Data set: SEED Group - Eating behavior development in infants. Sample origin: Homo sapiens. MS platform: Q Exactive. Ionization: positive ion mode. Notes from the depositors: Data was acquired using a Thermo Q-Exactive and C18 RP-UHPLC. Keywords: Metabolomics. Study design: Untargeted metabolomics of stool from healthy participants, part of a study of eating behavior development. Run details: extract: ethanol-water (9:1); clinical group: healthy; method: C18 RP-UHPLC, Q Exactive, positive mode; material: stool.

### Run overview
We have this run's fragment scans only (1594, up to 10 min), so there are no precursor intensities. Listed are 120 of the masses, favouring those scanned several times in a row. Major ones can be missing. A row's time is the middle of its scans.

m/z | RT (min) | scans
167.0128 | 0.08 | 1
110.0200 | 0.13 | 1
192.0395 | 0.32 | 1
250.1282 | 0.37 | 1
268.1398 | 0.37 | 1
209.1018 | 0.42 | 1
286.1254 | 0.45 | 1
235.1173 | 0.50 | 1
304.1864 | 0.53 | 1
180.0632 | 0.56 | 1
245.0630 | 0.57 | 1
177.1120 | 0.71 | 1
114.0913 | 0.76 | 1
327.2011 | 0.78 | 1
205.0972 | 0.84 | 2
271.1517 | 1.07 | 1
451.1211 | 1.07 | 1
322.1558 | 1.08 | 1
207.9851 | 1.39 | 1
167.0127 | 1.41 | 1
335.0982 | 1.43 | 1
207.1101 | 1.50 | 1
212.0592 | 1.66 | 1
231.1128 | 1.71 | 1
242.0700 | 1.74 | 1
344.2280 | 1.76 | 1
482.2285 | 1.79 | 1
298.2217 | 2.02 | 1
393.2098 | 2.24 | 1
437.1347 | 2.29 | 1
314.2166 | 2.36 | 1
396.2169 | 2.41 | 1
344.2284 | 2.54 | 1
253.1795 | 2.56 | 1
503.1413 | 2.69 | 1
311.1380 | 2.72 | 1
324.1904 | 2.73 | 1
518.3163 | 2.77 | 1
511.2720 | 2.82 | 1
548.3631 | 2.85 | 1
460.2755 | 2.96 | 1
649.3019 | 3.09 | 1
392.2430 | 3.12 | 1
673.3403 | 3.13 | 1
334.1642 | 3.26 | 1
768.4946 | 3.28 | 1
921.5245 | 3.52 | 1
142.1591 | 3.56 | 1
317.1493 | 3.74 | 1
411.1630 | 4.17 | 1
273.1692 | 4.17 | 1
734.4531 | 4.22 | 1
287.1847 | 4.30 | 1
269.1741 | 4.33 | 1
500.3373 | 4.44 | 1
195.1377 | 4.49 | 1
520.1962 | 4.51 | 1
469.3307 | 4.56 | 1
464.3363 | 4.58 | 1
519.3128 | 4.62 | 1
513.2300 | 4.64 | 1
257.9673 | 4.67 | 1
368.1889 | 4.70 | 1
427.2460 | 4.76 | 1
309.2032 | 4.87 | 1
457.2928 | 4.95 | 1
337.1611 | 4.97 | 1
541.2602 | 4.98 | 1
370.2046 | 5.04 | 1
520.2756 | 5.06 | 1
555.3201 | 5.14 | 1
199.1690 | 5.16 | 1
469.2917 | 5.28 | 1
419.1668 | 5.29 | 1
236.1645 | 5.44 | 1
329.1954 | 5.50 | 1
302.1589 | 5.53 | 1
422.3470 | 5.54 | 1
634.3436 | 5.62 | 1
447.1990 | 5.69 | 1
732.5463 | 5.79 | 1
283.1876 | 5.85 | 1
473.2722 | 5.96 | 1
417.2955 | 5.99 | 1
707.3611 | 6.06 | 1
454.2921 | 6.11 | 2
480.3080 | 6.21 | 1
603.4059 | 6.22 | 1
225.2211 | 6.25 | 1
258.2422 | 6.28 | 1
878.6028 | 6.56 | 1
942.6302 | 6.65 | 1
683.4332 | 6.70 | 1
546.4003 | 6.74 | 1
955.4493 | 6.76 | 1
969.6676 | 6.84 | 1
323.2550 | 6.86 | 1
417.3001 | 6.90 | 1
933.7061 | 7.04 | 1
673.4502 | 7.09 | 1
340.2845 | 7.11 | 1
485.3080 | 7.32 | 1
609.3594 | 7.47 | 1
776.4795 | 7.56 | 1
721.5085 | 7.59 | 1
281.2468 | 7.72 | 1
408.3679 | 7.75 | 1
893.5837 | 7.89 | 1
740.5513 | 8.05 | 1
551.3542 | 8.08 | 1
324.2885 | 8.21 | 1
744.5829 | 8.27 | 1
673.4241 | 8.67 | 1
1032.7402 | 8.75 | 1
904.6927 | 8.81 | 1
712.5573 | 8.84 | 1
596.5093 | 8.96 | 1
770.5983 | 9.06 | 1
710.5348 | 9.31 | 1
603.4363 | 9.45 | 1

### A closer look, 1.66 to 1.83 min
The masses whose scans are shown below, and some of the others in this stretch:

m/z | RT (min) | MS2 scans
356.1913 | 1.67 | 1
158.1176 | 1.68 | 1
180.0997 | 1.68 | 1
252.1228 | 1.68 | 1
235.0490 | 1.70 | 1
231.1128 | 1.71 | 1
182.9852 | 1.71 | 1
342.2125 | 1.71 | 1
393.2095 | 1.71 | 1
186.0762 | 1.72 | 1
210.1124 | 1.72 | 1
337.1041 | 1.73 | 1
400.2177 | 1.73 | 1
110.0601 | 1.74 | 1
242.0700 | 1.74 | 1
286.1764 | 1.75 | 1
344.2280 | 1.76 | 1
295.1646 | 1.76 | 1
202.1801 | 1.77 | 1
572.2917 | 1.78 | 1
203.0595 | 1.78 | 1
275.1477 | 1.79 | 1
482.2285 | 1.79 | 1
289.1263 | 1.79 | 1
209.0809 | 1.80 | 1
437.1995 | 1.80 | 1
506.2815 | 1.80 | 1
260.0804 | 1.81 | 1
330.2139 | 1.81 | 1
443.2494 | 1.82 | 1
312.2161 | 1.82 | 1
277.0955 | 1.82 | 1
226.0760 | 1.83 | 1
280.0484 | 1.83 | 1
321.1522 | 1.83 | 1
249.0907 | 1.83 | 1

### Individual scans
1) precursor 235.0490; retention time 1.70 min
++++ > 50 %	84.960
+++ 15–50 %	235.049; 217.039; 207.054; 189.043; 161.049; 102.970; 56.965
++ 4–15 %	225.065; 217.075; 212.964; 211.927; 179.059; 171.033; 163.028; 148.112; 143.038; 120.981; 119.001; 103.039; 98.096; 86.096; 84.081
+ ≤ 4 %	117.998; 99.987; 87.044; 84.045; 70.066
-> Probably not a sample metabolite as such: calcium adduct ion, CaC7H15O6+. Confidence 0.77.

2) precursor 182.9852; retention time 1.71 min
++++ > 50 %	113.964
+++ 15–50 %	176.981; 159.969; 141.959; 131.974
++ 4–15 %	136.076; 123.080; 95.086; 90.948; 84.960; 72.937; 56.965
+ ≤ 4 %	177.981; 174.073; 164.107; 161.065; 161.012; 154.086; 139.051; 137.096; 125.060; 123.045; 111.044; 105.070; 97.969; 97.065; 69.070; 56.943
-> Likely inorganic or metal-containing ion. Confidence 0.80.

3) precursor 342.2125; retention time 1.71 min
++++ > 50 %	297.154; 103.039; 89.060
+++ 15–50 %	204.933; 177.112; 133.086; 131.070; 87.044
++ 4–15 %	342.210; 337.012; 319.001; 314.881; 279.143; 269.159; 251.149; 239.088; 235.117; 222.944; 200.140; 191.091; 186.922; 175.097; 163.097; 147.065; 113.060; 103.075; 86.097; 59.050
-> [M+NH4]+ of C14H28O8; a weak lead is CCOC(=O)COCCOCCOCCOCCOCCO or something close to it. Confidence 0.51.
Chance of each structure for C14H28O8 [M+NH4]+: CCOC(=O)COCCOCCOCCOCCOCCO, p=42%; other, p=58%
Peaks: 59.050 = C3H7O+; 87.044 = C4H7O2+; 89.060 = C4H9O2+; 103.039 = C4H7O3+; 103.075 = C5H11O2+; 113.060 = C6H9O2+; 131.070 = C6H11O3+; 147.065 = C6H11O4+; 163.097 = C7H15O4+ (loss of C7H17NO4); 175.097 = C8H15O4+; 177.112 = C8H17O4+ (loss of C6H15NO4); 251.149 = C11H23O6+ (loss of C3H9NO2); 269.159 = C11H25O7+ (loss of C3H7NO); 279.143 = C12H23O7+; 297.154 = C12H25O8+ (loss of C2H7N); 342.210 = precursor

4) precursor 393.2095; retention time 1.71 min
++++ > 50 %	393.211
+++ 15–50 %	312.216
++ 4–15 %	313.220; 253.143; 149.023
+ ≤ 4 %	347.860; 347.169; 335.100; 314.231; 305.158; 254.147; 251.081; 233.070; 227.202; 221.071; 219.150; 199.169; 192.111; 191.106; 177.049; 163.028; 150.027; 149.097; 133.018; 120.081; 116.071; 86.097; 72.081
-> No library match. No confident formula. Neutral losses: C2H6O to 347.169. Fragments with one fitting formula: 149.097 C10H13O+, 120.081 C8H10N+, 86.097 C5H12N+, 72.081 C4H10N+. Often a marker: 120.081 (phenylalanine immonium); isomers are possible.

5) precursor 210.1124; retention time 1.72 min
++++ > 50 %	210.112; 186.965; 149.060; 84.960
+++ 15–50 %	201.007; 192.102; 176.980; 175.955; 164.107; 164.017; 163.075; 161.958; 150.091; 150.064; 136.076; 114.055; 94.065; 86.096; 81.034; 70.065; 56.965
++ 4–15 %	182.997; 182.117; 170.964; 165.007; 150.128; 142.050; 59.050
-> The ion is C11H16NO3+. This scan alone may not settle the call.

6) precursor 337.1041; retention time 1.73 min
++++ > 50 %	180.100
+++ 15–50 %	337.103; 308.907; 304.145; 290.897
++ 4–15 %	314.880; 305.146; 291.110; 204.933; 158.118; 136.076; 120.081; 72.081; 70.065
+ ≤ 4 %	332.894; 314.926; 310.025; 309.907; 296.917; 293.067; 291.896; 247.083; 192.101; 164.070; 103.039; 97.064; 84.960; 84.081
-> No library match. No confident formula. Fragments with one fitting formula: 136.076 C8H10NO+, 120.081 C8H10N+, 72.081 C4H10N+, 70.065 C4H8N+.

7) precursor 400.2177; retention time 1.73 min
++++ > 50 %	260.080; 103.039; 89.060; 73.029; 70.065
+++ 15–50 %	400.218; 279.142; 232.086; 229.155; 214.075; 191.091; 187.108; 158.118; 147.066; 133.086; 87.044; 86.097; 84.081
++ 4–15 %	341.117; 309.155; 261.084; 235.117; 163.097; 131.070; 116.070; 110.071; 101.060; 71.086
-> Tentative composition C16H34NO10+. Confidence 0.81.
Peaks: 71.086 = C5H11+; 73.029 = C3H5O2+; 87.044 = C4H7O2+; 89.060 = C4H9O2+; 101.060 = C5H9O2+; 103.039 = C4H7O3+; 131.070 = C6H11O3+; 147.066 = C6H11O4+; 158.118 = C8H16NO2+; 163.097 = C7H15O4+; 191.091 = C8H15O5+; 235.117 = C10H19O6+ (loss of C6H15NO4); 309.155 = C13H25O8+ (loss of C3H9NO2); 400.218 = precursor

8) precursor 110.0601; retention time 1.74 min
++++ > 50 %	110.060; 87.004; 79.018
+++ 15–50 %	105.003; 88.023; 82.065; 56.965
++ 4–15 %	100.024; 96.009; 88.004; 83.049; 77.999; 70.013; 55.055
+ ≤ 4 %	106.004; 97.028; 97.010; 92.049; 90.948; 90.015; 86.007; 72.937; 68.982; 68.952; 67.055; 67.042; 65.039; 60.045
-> The ion is C6H8NO+. Possibly formed in the source. Much of the strong signal is not assigned to this ion.

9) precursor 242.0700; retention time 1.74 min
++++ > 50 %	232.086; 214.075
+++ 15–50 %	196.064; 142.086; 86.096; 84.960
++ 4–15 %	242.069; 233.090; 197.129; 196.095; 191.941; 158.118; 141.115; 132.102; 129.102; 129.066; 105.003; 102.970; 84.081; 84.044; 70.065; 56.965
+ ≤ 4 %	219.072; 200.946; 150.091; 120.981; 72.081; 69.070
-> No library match. No confident formula. Neutral losses: CO to 214.075, CH2O2 to 196.064. Fragments with one fitting formula: 86.096 C5H12N+, 84.081 C5H10N+, 84.044 C4H6NO+, 70.065 C4H8N+. Often a marker: 86.096 (leucine or isoleucine immonium); isomers are possible.

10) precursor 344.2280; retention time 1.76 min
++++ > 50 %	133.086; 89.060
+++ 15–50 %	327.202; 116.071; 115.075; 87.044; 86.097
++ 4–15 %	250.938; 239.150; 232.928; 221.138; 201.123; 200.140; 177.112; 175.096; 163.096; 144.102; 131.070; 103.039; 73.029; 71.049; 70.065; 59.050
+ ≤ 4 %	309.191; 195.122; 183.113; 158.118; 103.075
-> Likely heptaethylene glycol, OCCOCCOCCOCCOCCOCCOCCO (C14H30O8, [M+NH4]+). Confidence 0.87.
Chance of each structure for C14H30O8 [M+NH4]+: heptaethylene glycol, OCCOCCOCCOCCOCCOCCOCCO, p=87%; other, p=13%
Peaks: 59.050 = C3H7O+; 71.049 = C4H7O+; 73.029 = C3H5O2+; 87.044 = C4H7O2+; 89.060 = C4H9O2+ (*CCOCCO); 103.039 = C4H7O3+; 115.075 = C6H11O2+; 131.070 = C6H11O3+; 163.096 = C7H15O4+ (*COCCOCCOCCO); 175.096 = C8H15O4+; 177.112 = C8H17O4+ (*CCOCCOCCOCCO); 239.150 = C10H23O6+ (*OCCOCCOCCOCCOCCO); 327.202 = C14H31O8+ (loss of NH3)

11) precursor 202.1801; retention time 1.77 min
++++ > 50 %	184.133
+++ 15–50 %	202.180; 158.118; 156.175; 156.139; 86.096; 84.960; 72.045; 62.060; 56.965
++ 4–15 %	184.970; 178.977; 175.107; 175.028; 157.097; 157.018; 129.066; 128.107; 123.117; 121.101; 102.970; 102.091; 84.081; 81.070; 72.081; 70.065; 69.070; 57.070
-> C11H24NO2+; most likely C11H23NO2 as [M+H]+. No structure assigned. Confidence 0.81.
Chance of each structure for C11H23NO2 [M+H]+: 4-Hydroxy-1-(2-hydroxyethyl)-2,2,6,6-tetramethylpiperidine, CC1(C)CC(O)CC(C)(C)N1CCO, p=16%; N-(2-hydroxyethyl)nonanamide, CCCCCCCCC(=O)NCCO, p=7%; other, p=77%
Peaks: 57.070 = C4H9+ (loss of C7H15NO2); 62.060 = C2H8NO+ (loss of C9H16O); 69.070 = C5H9+ (loss of C6H15NO2); 70.065 = C4H8N+ (loss of C7H16O2); 72.045 = C3H6NO+ (loss of C8H18O); 72.081 = C4H10N+ (loss of C7H14O2); 81.070 = C6H9+; 84.081 = C5H10N+ (loss of C6H14O2); 86.096 = C5H12N+ (loss of C6H12O2); 102.091 = C5H12NO+ (loss of C6H12O); 121.101 = C9H13+; 123.117 = C9H15+; 128.107 = C7H14NO+ (loss of C4H10O); 156.139 = C9H18NO+ (loss of C2H6O); 156.175 = C10H22N+ (loss of CH2O2); 158.118 = C8H16NO2+ (loss of C3H8); 202.180 = precursor

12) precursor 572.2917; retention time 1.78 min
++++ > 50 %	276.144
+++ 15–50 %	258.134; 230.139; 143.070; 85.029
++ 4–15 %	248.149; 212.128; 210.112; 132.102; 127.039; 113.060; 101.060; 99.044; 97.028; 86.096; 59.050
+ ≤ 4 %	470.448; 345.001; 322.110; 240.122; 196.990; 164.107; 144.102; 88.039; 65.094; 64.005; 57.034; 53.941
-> C24H46NO14+; most likely C24H45NO14 as [M+H]+. No structure assigned. Confidence 0.75.
Peaks: 59.050 = C3H7O+; 85.029 = C4H5O2+; 86.096 = C5H12N+; 97.028 = C5H5O2+; 99.044 = C5H7O2+; 101.060 = C5H9O2+; 113.060 = C6H9O2+; 127.039 = C6H7O3+; 132.102 = C6H14NO2+; 143.070 = C7H11O3+; 210.112 = C11H16NO3+; 212.128 = C11H18NO3+; 230.139 = C11H20NO4+; 248.149 = C11H22NO5+; 258.134 = C12H20NO5+; 276.144 = C12H22NO6+

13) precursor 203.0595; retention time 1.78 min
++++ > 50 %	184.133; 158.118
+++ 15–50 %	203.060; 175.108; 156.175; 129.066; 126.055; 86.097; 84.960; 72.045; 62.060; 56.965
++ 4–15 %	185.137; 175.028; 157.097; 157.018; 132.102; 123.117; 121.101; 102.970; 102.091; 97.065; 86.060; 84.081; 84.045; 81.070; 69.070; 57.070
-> Probably not a sample metabolite as such: calcium adduct ion, CaC7H15O4+. This scan alone may not settle the call. Confidence 0.66.

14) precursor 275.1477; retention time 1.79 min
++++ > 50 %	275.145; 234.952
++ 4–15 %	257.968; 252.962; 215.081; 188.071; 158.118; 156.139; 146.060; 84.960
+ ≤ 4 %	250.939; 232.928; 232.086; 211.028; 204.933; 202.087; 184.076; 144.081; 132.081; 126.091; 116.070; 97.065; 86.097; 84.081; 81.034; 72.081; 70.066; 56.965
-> Likely inorganic or metal-containing ion. Confidence 0.80.

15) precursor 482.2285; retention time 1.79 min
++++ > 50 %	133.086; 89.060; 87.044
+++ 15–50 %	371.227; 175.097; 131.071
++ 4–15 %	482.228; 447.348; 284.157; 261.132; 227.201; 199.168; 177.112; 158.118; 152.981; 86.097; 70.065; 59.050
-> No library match. No confident formula. Fragments with one fitting formula: 158.118 C8H16NO2+, 131.071 C6H11O3+, 89.060 C4H9O2+, 87.044 C4H7O2+, 86.097 C5H12N+, 70.065 C4H8N+, 59.050 C3H7O+. Often a marker: 89.060 (polyethylene glycol unit); isomers are possible.

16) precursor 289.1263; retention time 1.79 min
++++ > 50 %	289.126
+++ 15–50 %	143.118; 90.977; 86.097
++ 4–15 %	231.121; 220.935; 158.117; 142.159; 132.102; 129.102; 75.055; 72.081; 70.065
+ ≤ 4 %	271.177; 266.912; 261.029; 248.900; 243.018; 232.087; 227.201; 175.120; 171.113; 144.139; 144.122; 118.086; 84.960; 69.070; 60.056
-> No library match. No confident formula. Fragments with one fitting formula: 143.118 C7H15N2O+, 132.102 C6H14NO2+, 129.102 C6H13N2O+, 118.086 C5H12NO2+, 86.097 C5H12N+, 75.055 C2H7N2O+, 72.081 C4H10N+, 70.065 C4H8N+, 69.070 C5H9+. Often a marker: 86.097 (leucine or isoleucine immonium), 70.065 (proline immonium); isomers are possible.

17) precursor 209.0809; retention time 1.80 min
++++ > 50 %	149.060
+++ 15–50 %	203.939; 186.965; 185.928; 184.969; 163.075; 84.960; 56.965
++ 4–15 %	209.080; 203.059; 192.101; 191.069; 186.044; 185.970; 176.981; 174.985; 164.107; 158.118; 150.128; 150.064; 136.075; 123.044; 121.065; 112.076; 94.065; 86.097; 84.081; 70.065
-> The ion is C11H13O4+.

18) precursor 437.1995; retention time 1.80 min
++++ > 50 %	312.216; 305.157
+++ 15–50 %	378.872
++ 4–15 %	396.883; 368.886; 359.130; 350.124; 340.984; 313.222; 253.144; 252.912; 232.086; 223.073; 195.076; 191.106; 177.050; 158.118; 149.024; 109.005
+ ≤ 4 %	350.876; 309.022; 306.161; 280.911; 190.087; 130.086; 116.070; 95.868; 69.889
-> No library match. No confident formula. Neutral losses: C5H8O4 to 305.157. Fragments with one fitting formula: 158.118 C8H16NO2+.

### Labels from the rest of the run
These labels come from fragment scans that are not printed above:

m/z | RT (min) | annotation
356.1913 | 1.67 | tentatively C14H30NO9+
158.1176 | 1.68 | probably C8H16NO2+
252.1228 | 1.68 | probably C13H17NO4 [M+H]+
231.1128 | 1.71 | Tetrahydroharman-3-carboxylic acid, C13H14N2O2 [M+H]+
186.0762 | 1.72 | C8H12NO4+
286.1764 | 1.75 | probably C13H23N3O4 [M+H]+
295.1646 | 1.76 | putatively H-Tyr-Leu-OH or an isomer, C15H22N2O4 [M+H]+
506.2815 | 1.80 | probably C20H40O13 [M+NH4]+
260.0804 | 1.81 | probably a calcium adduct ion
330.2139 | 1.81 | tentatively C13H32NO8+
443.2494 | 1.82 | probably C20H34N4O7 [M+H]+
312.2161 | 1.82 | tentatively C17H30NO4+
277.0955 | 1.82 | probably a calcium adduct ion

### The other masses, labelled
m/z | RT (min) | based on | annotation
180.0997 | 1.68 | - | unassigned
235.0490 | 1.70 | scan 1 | probably a calcium adduct ion
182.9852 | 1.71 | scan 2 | probably an inorganic or metal-containing ion
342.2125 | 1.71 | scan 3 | tentatively CCOC(=O)COCCOCCOCCOCCOCCO or an isomer, C14H28O8 [M+NH4]+, usually a lab contaminant
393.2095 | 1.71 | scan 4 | unassigned
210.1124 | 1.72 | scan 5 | probably C11H16NO3+
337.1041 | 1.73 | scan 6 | unassigned
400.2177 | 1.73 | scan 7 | tentatively C16H34NO10+
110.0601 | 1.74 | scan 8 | probably C6H8NO+ (the spectrum may be mixed)
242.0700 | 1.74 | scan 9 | unassigned
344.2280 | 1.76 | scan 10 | likely heptaethylene glycol, C14H30O8 [M+NH4]+, usually a lab contaminant
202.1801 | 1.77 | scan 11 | probably C11H23NO2 [M+H]+
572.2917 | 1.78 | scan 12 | probably C24H45NO14 [M+H]+
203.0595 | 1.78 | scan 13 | probably a calcium adduct ion
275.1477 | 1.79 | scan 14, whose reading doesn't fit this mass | unassigned
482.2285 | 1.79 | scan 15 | unassigned
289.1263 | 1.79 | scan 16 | unassigned
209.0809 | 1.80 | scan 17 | probably C11H13O4+
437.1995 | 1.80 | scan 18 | unassigned
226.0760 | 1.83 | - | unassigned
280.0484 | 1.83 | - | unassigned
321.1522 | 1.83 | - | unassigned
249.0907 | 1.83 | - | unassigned